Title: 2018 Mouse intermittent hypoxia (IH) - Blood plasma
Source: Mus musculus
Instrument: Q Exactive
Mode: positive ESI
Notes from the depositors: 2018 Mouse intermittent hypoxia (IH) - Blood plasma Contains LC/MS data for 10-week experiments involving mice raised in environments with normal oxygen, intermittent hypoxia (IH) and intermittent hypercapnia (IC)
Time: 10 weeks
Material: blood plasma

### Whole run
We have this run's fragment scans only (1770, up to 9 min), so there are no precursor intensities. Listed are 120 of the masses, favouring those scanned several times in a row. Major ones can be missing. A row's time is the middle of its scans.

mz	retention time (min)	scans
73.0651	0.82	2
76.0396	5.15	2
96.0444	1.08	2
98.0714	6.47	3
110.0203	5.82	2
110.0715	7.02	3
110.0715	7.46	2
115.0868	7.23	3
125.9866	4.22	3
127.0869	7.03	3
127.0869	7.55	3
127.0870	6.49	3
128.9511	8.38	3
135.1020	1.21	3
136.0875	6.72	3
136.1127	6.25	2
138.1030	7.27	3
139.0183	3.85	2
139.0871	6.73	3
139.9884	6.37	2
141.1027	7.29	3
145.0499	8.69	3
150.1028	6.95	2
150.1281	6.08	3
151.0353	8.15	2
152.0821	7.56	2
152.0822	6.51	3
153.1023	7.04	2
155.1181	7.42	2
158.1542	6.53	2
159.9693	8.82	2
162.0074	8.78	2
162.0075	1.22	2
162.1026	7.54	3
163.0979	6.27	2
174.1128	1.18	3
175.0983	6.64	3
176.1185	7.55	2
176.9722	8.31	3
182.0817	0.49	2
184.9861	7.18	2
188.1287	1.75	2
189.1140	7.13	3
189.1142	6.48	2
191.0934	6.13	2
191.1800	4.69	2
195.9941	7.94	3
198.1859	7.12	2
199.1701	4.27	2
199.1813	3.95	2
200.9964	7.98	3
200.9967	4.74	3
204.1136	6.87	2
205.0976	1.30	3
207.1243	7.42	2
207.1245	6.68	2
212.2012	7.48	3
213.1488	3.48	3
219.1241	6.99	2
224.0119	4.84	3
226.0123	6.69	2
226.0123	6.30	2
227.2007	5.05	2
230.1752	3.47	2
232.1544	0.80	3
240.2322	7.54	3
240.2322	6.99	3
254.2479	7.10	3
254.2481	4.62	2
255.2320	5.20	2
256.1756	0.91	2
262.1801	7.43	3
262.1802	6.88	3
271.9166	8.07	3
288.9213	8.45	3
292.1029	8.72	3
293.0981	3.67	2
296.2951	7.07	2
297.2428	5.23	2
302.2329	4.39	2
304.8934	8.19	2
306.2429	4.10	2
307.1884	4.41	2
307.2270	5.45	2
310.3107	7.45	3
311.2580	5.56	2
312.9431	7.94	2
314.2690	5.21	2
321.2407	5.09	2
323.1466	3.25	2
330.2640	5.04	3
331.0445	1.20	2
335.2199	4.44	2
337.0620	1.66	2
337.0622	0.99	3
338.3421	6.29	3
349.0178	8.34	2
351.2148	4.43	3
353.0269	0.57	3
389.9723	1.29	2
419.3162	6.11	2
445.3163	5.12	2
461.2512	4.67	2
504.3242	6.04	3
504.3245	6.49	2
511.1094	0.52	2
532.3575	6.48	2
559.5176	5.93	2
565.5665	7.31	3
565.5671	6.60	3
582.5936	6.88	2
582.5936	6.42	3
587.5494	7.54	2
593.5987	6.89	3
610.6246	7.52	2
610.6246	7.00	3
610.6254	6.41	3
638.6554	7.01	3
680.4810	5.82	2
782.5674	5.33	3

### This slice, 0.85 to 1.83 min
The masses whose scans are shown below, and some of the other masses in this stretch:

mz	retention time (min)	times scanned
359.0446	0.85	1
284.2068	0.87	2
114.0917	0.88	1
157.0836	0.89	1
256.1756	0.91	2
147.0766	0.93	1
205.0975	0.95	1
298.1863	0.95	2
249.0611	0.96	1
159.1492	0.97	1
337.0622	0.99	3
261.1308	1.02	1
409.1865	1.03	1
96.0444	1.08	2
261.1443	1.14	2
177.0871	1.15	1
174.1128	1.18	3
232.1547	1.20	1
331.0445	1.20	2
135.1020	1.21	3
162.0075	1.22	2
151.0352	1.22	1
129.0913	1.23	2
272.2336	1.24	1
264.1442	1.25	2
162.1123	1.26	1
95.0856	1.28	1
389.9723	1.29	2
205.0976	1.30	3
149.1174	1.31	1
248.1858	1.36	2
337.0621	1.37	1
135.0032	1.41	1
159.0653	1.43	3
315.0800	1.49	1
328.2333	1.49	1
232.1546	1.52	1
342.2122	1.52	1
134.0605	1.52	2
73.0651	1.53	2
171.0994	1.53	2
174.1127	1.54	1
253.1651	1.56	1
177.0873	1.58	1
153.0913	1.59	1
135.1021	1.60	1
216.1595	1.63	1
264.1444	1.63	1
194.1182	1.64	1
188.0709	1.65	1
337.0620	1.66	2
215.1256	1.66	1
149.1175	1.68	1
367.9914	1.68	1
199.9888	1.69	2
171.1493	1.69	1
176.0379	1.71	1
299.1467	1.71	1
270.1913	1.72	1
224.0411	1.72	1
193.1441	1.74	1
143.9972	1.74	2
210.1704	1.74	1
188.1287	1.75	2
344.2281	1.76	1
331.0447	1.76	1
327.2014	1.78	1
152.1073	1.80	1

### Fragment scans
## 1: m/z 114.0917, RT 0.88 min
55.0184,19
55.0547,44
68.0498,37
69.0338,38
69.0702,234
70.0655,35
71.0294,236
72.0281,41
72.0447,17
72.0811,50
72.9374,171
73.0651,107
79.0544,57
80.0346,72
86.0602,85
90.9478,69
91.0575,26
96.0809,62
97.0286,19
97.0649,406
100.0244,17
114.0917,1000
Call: Composition C6H12NO+; not identified further.
Structure candidates, most likely first: Caprolactam, OC1=NCCCCC1 as [M+H]+, p=0.24 | Aminocaproic acid, NCCCCCC(=O)O as [M+H-H2O]+, p=0.10 | other, p=0.66
Peak assignments: m/z 55.0184 C3H3O+ (loss of C3H9N) | m/z 55.0547 C4H7+ (loss of C2H5NO) | m/z 68.0498 C4H6N+ (loss of C2H6O) | m/z 69.0338 C4H5O+ (loss of C2H7N) | m/z 69.0702 C5H9+ (loss of CH3NO) | m/z 70.0655 C4H8N+ (loss of C2H4O) | m/z 72.0447 C3H6NO+ (loss of C3H6) | m/z 72.0811 C4H10N+ (loss of C2H2O) | m/z 73.0651 C4H9O+ (loss of C2H3N) | m/z 79.0544 C6H7+ (loss of H2O + NH3) | m/z 86.0602 C4H8NO+ (loss of C2H4) | m/z 96.0809 C6H10N+ (loss of H2O) | m/z 97.0649 C6H9O+ (loss of NH3) | m/z 114.0917 C6H12NO+ precursor

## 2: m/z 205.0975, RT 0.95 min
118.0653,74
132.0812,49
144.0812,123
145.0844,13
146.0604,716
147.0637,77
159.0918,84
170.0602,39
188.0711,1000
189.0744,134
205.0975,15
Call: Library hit: Tryptophan; C11H12N2O2; [M+H]+; NC(Cc1c[nH]c2ccccc12)C(=O)O. Alternative with the same formula: O=C(O)CNCc1c[nH]c2ccccc12. (Indoles and derivatives).
Peak assignments: m/z 118.0653 C8H8N+ (loss of C3H5NO2) | m/z 132.0812 C9H10N+ (loss of C2H3NO2) | m/z 144.0812 C10H10N+ (loss of CH3NO2) | m/z 146.0604 C9H8NO+ (loss of C2H5NO) | m/z 159.0918 C10H11N2+ (loss of CH2O2) | m/z 170.0602 C11H8NO+ (loss of H2O + NH3) | m/z 188.0711 C11H10NO2+ (loss of NH3) | m/z 205.0975 C11H13N2O2+ precursor

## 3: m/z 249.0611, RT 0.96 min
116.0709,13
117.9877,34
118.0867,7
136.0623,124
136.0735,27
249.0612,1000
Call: Comes out with scan 2, and the two masses fit one molecule, C11H12N2O2, as [M+H]+ there and [M+2Na-H]+ here. Without that clue: Unassigned.

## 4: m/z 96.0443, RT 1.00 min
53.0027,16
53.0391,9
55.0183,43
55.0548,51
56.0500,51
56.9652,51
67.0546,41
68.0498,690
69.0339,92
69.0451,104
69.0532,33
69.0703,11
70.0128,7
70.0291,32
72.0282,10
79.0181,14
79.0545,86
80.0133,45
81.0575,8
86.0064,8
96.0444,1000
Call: Composition C5H6NO+; not identified further.
Peak assignments: m/z 55.0183 C3H3O+ (loss of C2H3N) | m/z 68.0498 C4H6N+ (loss of CO) | m/z 69.0339 C4H5O+ (loss of HCN) | m/z 70.0291 C3H4NO+ (loss of C2H2) | m/z 80.0133 C4H2NO+ (loss of CH4) | m/z 96.0444 C5H6NO+ precursor

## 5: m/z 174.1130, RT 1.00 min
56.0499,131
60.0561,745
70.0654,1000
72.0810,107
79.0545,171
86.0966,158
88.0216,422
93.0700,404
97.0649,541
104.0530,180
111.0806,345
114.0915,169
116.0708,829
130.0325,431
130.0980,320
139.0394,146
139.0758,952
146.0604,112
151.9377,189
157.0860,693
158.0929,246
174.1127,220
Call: Composition C8H16NO3+; not identified further.
Peak assignments: m/z 56.0499 C3H6N+ | m/z 70.0654 C4H8N+ | m/z 72.0810 C4H10N+ | m/z 79.0545 C6H7+ | m/z 86.0966 C5H12N+ (loss of C3H4O3) | m/z 93.0700 C7H9+ | m/z 97.0649 C6H9O+ (loss of C2H7NO2) | m/z 111.0806 C7H11O+ (loss of CH5NO2) | m/z 114.0915 C6H12NO+ (loss of C2H4O2) | m/z 116.0708 C5H10NO2+ (loss of C3H6O) | m/z 139.0758 C8H11O2+ (loss of H2O + NH3) | m/z 157.0860 C8H13O3+ (loss of NH3) | m/z 174.1127 C8H16NO3+ precursor

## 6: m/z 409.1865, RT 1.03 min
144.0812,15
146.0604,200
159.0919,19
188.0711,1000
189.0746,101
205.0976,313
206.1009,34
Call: Elutes with scan 2, and the two masses fit one molecule, C11H12N2O2, as [M+H]+ there and [2M+H]+ here. That would make the ion C22H25N4O4+.
Peak assignments: m/z 146.0604 C9H8NO+ | m/z 188.0711 C11H10NO2+ | m/z 205.0976 C11H13N2O2+

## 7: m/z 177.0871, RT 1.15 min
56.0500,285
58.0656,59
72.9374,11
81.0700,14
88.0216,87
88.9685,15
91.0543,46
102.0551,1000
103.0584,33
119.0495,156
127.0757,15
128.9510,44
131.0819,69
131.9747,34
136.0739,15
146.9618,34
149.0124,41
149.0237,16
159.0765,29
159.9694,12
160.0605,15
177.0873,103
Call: Likely formula C6H12N2O4 ([M+H]+, ion C6H13N2O4+). Class: Carboxylic acids and derivatives.
Structure candidates for C6H12N2O4 [M+H]+, most likely first: Ethylenediaminediacetic acid, O=C(O)CNCCNCC(=O)O, p=0.54 | 2-[2-aminoethyl(carboxymethyl)amino]acetic acid, NCCN(CC(=O)O)CC(=O)O, p=0.11 | other, p=0.35
Peak assignments: m/z 56.0500 C3H6N+ | m/z 58.0656 C3H8N+ | m/z 102.0551 C4H8NO2+ (loss of C2H5NO2) | m/z 131.0819 C5H11N2O2+ (loss of CH2O2) | m/z 177.0873 C6H13N2O4+ precursor

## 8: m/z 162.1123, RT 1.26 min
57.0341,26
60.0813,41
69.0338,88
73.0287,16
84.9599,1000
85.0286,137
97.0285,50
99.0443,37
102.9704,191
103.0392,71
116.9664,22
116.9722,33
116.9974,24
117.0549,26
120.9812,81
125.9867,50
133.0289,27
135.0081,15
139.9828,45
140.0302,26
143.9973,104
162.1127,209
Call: Composition C7H16NO3+; not identified further. Some main peaks are unassigned, so the spectrum may be mixed.

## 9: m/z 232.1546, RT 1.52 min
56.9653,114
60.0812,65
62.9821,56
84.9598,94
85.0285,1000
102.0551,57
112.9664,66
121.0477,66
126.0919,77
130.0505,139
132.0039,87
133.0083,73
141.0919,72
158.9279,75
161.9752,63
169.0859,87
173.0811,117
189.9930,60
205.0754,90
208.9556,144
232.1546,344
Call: acylcarnitine; CAR 4:0; C11H21NO4; [M+H]+. Branching and the place of the chain on the backbone are not determined.
Peak assignments: m/z 60.0812 C3H10N+ | m/z 85.0285 C4H5O2+ | m/z 102.0551 C4H8NO2+ | m/z 126.0919 C7H12NO+ | m/z 130.0505 C5H8NO3+ | m/z 141.0919 C8H13O2+ (loss of C3H9NO2) | m/z 169.0859 C9H13O3+ | m/z 173.0811 C8H13O4+ (loss of C3H9N) | m/z 232.1546 C11H22NO4+ precursor

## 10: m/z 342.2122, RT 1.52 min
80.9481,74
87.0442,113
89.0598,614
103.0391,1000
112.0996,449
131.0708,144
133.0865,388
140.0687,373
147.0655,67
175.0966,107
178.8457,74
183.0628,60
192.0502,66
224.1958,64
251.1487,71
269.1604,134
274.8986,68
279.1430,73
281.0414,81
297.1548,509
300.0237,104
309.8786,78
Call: Likely formula C14H28O8 ([M+NH4]+, ion C14H32NO8+).
Structure candidates for C14H28O8 [M+NH4]+, most likely first: CCOC(=O)COCCOCCOCCOCCOCCO, p=0.18 | other, p=0.82
Peak assignments: m/z 87.0442 C4H7O2+ | m/z 89.0598 C4H9O2+ | m/z 103.0391 C4H7O3+ | m/z 131.0708 C6H11O3+ | m/z 133.0865 C6H13O3+ | m/z 147.0655 C6H11O4+ | m/z 175.0966 C8H15O4+ | m/z 251.1487 C11H23O6+ (loss of C3H9NO2) | m/z 269.1604 C11H25O7+ (loss of C3H7NO) | m/z 297.1548 C12H25O8+ (loss of C2H7N)

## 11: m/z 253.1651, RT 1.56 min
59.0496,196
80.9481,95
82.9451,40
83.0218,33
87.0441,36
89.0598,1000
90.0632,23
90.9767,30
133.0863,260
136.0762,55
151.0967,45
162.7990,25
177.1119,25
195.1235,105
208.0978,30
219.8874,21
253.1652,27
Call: Likely formula C11H24O6 ([M+H]+, ion C11H25O6+). Class: Organooxygen compounds.
Structure candidates for C11H24O6 [M+H]+, most likely first: CC(CO)OCCOCCOCCOCCO (in silico), p=0.11 | other, p=0.89
Peak assignments: m/z 59.0496 C3H7O+ | m/z 89.0598 C4H9O2+ | m/z 133.0863 C6H13O3+ | m/z 151.0967 C6H15O4+ | m/z 195.1235 C8H19O5+ (loss of C3H6O) | m/z 253.1652 C11H25O6+ precursor

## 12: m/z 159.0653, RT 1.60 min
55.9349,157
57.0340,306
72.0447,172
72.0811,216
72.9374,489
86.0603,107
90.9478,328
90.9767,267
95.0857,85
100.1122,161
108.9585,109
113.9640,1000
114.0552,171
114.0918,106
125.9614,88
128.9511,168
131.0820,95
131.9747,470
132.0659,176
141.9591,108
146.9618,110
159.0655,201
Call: Tentative composition C7H11O4+. A better scan would help confirm this. Some main peaks are unassigned, so the spectrum may be mixed.

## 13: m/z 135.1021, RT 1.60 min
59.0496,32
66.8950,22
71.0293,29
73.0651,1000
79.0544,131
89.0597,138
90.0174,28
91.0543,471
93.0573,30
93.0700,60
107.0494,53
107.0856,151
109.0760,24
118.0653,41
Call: Tentatively 2-(2-Ethoxyethoxy)ethanol, CCOCCOCCO or a related isomer (C6H14O3, [M+H]+). Class: Organooxygen compounds.
Structure candidates for C6H14O3 [M+H]+, most likely first: 2-(2-Ethoxyethoxy)ethanol, CCOCCOCCO, p=0.49 | other, p=0.51
Peak assignments: m/z 73.0651 C4H9O+ (loss of C2H6O2) | m/z 89.0597 C4H9O2+ (loss of C2H6O)

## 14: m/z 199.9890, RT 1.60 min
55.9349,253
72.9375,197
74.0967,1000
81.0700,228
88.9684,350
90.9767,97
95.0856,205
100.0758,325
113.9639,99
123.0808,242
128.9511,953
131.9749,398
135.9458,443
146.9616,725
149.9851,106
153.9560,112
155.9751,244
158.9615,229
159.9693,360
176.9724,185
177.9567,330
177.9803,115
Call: Likely inorganic or metal-containing ion.

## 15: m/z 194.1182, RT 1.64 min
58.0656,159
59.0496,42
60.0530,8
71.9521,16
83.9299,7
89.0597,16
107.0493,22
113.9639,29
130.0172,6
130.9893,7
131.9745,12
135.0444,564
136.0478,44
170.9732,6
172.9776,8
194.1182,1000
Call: Likely formula C11H16NO2 ([M]+, ion C11H16NO2+).
Structure candidates for C11H16NO2 [M]+, most likely first: (4-carboxyphenyl)methyl-trimethylazanium, C[N+](C)(C)Cc1ccc(C(=O)O)cc1, p=0.55 | (3-carboxyphenyl)methyl-trimethylazanium, C[N+](C)(C)Cc1cccc(C(=O)O)c1, p=0.06 | other, p=0.39
Peak assignments: m/z 58.0656 C3H8N+ | m/z 59.0496 C3H7O+ | m/z 135.0444 C8H7O2+ (loss of C3H9N) | m/z 194.1182 C11H16NO2+ precursor

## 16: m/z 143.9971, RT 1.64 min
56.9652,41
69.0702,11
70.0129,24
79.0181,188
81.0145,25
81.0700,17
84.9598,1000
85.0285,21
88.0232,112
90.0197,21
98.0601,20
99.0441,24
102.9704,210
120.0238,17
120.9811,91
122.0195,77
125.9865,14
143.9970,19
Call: Likely inorganic or metal-containing ion. A better scan would help confirm this.

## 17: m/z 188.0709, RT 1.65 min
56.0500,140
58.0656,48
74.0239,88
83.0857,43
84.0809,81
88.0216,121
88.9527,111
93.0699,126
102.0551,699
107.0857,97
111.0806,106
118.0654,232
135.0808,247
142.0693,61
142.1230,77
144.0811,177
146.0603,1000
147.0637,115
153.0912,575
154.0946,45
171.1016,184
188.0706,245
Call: Composition C11H10NO2+; not identified further.

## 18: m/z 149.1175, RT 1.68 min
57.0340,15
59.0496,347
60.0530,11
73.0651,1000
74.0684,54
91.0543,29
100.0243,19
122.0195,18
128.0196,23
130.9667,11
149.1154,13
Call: Likely formula C7H16O3 ([M+H]+, ion C7H17O3+). Class: Organooxygen compounds.
Peak assignments: m/z 59.0496 C3H7O+ (loss of C4H10O2) | m/z 73.0651 C4H9O+ (loss of C3H8O2)

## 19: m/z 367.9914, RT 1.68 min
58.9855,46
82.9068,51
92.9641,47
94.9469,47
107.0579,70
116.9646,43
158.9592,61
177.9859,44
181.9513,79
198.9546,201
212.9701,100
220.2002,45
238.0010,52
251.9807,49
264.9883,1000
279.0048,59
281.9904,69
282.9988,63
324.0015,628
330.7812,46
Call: Reads as iron adduct ion (FeC9H14NO11+).

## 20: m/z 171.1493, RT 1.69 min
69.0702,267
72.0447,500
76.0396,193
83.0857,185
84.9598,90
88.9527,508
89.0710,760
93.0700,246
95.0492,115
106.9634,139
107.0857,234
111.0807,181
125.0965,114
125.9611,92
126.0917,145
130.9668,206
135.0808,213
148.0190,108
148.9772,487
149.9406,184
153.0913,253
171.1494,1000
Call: Composition C9H19N2O+; not identified further.

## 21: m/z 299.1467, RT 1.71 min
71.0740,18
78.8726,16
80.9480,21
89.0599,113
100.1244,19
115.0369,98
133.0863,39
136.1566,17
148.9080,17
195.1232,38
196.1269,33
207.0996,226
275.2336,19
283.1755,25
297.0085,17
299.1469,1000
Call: Likely formula C13H24O6 ([M+Na]+, ion C13H24NaO6+).
Peak assignments: m/z 89.0599 C4H9O2+ | m/z 115.0369 C3H8NaO3+ | m/z 133.0863 C6H13O3+ | m/z 195.1232 C8H19O5+ | m/z 207.0996 C10H16NaO3+ (loss of C3H8O3) | m/z 299.1469 C13H24NaO6+ precursor

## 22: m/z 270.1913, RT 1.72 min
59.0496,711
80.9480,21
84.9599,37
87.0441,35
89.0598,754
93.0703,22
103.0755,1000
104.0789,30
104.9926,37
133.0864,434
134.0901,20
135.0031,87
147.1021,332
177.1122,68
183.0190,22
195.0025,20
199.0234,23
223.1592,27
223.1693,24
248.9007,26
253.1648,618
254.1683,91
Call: C11H24O6, seen as [M+NH4]+; assigned to 2,5,8,11,14-Pentaoxahexadecan-16-ol, COCCOCCOCCOCCOCCO. Class: Organooxygen compounds.
Structure candidates for C11H24O6 [M+NH4]+, most likely first: 2,5,8,11,14-Pentaoxahexadecan-16-ol, COCCOCCOCCOCCOCCO, p=0.92 | other, p=0.08
Peak assignments: m/z 59.0496 C3H7O+ | m/z 89.0598 C4H9O2+ | m/z 103.0755 C5H11O2+ | m/z 133.0864 C6H13O3+ | m/z 147.1021 C7H15O3+ | m/z 177.1122 C8H17O4+ | m/z 253.1648 C11H25O6+ (loss of NH3)

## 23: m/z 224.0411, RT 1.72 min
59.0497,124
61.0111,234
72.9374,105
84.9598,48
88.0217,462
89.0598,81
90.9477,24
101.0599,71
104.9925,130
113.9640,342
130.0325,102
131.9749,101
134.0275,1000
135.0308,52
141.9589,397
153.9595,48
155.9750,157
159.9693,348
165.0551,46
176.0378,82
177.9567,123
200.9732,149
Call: Likely formula C7H13NO3S2 ([M+H]+, ion C7H14NO3S2+). Class: Carboxylic acids and derivatives.
Structure candidates for C7H13NO3S2 [M+H]+, most likely first: 2-acetamido-3-(methylsulfanylmethylsulfanyl)propanoic acid, CSCSCC(NC(C)=O)C(=O)O, p=0.41 | 2-acetamido-4-(methyldisulfanyl)butanoic acid, CSSCCC(NC(C)=O)C(=O)O, p=0.04 | other, p=0.55
Peak assignments: m/z 59.0497 C3H7O+ | m/z 61.0111 C2H5S+ | m/z 88.0217 C3H6NS+ | m/z 89.0598 C4H9O2+ | m/z 101.0599 C5H9O2+ | m/z 113.9640 C3NO2S+ | m/z 130.0325 C5H8NOS+ (loss of C2H6O2S) | m/z 131.9749 C3H2NO3S+ | m/z 134.0275 C4H8NO2S+ (loss of C3H6OS) | m/z 176.0378 C6H10NO3S+ (loss of CH4S)

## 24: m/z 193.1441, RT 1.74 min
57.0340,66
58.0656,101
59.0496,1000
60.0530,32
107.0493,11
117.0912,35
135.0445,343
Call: Likely formula C9H20O4 ([M+H]+, ion C9H21O4+). Class: Organooxygen compounds.
Structure candidates for C9H20O4 [M+H]+, most likely first: 2-[2-(2-hydroxypropoxy)propoxy]propan-1-ol, CC(O)COC(C)COC(C)CO, p=0.18 | 3-[3-(3-hydroxypropoxy)propoxy]propan-1-ol, OCCCOCCCOCCCO, p=0.18 | 1-[2-(2-hydroxypropoxy)propoxy]propan-2-ol, CC(O)COCC(C)OCC(C)O, p=0.05 | other, p=0.59
Peak assignments: m/z 57.0340 C3H5O+ | m/z 59.0496 C3H7O+

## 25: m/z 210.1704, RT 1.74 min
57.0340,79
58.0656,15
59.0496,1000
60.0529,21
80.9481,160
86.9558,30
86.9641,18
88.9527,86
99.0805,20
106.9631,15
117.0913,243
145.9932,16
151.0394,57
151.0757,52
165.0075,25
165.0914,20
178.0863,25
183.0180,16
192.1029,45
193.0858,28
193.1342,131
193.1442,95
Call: Elutes with scan 24, and the two masses fit one molecule, C9H20O4, as [M+H]+ there and [M+NH4]+ here. So this ion is probably C9H24NO4+.
Structure candidates for C9H20O4 [M+NH4]+, most likely first: 2-[2-(2-hydroxypropoxy)propoxy]propan-1-ol, CC(O)COC(C)COC(C)CO, p=0.23 | 3-[3-(3-hydroxypropoxy)propoxy]propan-1-ol, OCCCOCCCOCCCO, p=0.09 | 1-[2-(2-hydroxypropoxy)propoxy]propan-2-ol, CC(O)COCC(C)OCC(C)O, p=0.03 | other, p=0.65
Peak assignments: m/z 57.0340 C3H5O+ | m/z 59.0496 C3H7O+ | m/z 117.0913 C6H13O2+ | m/z 193.1442 C9H21O4+ (loss of NH3)

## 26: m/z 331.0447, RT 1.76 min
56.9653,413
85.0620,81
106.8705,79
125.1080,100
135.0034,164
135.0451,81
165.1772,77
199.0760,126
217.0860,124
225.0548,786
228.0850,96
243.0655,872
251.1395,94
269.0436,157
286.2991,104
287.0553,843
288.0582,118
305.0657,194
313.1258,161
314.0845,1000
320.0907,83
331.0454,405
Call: Losses from the precursor: CO2 to 287.0553. Fragments with one fitting formula: 125.1080 C7H13N2+.

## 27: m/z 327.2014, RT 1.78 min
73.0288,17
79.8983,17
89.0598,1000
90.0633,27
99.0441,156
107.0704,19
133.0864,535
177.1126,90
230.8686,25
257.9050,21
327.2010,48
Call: C14H30O8, seen as [M+H]+; assigned to heptaethylene glycol, OCCOCCOCCOCCOCCOCCOCCO. Class: Organooxygen compounds.
Structure candidates for C14H30O8 [M+H]+, most likely first: heptaethylene glycol, OCCOCCOCCOCCOCCOCCOCCO, p=0.96 | other, p=0.04
Peak assignments: m/z 89.0598 C4H9O2+ | m/z 99.0441 C5H7O2+ | m/z 133.0864 C6H13O3+ | m/z 177.1126 C8H17O4+ | m/z 327.2010 C14H31O8+ precursor

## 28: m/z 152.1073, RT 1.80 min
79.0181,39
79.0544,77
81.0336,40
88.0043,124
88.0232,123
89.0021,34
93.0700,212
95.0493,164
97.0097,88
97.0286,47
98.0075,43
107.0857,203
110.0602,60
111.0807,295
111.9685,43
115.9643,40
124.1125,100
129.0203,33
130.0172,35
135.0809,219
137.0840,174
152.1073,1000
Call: Tentative composition C9H14NO+.
Peak assignments: m/z 79.0181 C5H3O+ (loss of C4H11N) | m/z 79.0544 C6H7+ (loss of C3H7NO) | m/z 81.0336 C5H5O+ (loss of C4H9N) | m/z 93.0700 C7H9+ (loss of C2H5NO) | m/z 95.0493 C6H7O+ (loss of C3H7N) | m/z 107.0857 C8H11+ (loss of CH3NO) | m/z 110.0602 C6H8NO+ (loss of C3H6) | m/z 111.0807 C7H11O+ (loss of C2H3N) | m/z 124.1125 C8H14N+ (loss of CO) | m/z 135.0809 C9H11O+ (loss of NH3) | m/z 137.0840 C8H11NO+• | m/z 152.1073 C9H14NO+ precursor

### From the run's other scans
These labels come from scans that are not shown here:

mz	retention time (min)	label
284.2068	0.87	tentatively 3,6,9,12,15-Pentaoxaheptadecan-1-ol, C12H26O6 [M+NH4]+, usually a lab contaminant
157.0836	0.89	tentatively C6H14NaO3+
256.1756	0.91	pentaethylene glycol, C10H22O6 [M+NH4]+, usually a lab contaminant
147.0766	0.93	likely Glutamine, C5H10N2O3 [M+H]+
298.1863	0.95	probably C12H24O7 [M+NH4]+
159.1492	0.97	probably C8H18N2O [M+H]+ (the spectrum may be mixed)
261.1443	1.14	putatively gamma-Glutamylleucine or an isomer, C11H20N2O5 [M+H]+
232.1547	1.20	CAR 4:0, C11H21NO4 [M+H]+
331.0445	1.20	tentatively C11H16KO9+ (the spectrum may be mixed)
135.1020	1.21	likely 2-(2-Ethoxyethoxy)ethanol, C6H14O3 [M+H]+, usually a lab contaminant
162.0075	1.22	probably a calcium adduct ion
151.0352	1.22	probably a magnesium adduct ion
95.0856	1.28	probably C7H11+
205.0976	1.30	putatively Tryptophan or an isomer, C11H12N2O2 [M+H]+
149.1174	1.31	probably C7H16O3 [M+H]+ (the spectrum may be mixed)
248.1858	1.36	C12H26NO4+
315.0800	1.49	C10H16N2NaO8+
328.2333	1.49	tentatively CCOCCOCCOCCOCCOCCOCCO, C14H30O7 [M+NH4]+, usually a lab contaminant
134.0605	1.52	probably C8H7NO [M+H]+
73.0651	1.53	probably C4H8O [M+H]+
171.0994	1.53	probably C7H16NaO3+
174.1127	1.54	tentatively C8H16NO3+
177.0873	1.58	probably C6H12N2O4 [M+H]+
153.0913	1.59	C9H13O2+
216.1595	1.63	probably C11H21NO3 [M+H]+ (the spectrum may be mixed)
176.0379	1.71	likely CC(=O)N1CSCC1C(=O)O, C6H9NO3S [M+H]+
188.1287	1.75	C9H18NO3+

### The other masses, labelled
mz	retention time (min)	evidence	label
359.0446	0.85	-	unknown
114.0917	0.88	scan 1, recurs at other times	C6H12NO+ (perhaps background, or a peak's tail)
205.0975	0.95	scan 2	putatively Tryptophan or an isomer, C11H12N2O2 [M+H]+
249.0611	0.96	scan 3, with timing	probably [M+2Na-H]+ of the molecule that gives 205.0975 (putatively Tryptophan or an isomer)
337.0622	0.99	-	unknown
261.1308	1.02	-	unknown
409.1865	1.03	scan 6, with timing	probably [2M+H]+ of the molecule that gives 205.0975 (putatively Tryptophan or an isomer)
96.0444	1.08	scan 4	C5H6NO+
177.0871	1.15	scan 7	probably C6H12N2O4 [M+H]+
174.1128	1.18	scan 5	C8H16NO3+
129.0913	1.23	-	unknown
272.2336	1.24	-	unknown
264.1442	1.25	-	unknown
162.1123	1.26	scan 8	probably C7H16NO3+ (the spectrum may be mixed)
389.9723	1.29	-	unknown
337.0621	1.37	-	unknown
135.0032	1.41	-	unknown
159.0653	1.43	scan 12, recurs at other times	tentatively C7H11O4+ (the spectrum may be mixed) (perhaps background, or a peak's tail)
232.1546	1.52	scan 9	CAR 4:0, C11H21NO4 [M+H]+
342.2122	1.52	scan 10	probably C14H28O8 [M+NH4]+
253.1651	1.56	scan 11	probably C11H24O6 [M+H]+
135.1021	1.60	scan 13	tentatively 2-(2-Ethoxyethoxy)ethanol or an isomer, C6H14O3 [M+H]+, usually a lab contaminant
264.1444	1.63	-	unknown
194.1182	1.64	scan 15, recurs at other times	probably C11H16NO2 [M]+ (perhaps background, or a peak's tail)
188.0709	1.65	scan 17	probably C11H10NO2+
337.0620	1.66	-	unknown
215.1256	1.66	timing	probably [M+Na]+ of the molecule that gives 193.1441 (C9H20O4)
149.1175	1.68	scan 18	probably C7H16O3 [M+H]+
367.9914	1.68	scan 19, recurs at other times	probably an iron adduct ion (perhaps background, or a peak's tail)
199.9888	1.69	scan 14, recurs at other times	probably an inorganic or metal-containing ion (perhaps background, or a peak's tail)
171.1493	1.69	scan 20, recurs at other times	probably C9H19N2O+ (perhaps background, or a peak's tail)
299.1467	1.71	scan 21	probably C13H24O6 [M+Na]+
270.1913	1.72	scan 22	2,5,8,11,14-Pentaoxahexadecan-16-ol, C11H24O6 [M+NH4]+, usually a lab contaminant
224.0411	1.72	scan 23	probably C7H13NO3S2 [M+H]+
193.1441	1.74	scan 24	probably C9H20O4 [M+H]+
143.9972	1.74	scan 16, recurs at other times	probably an inorganic or metal-containing ion (perhaps background, or a peak's tail)
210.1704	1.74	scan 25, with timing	probably [M+NH4]+ of the molecule that gives 193.1441 (C9H20O4)
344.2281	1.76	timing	probably [M+NH4]+ of the molecule that gives 327.2014 (heptaethylene glycol), usually a lab contaminant
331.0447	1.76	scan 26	unknown
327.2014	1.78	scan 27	heptaethylene glycol, C14H30O8 [M+H]+, usually a lab contaminant
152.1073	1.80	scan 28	tentatively C9H14NO+

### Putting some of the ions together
- At 0.95 min, 3 masses probably come from one molecule, putatively Tryptophan or an isomer (C11H12N2O2): 205.0975 [M+H]+, 249.0611 [M+2Na-H]+ and 409.1865 [2M+H]+.
- At 1.74 min, 3 masses probably come from one molecule, C9H20O4: 193.1441 [M+H]+, 215.1256 [M+Na]+ and 210.1704 [M+NH4]+.
- At 1.78 min, 2 masses probably come from one molecule, heptaethylene glycol (C14H30O8), usually a lab contaminant: 327.2014 [M+H]+ and 344.2281 [M+NH4]+.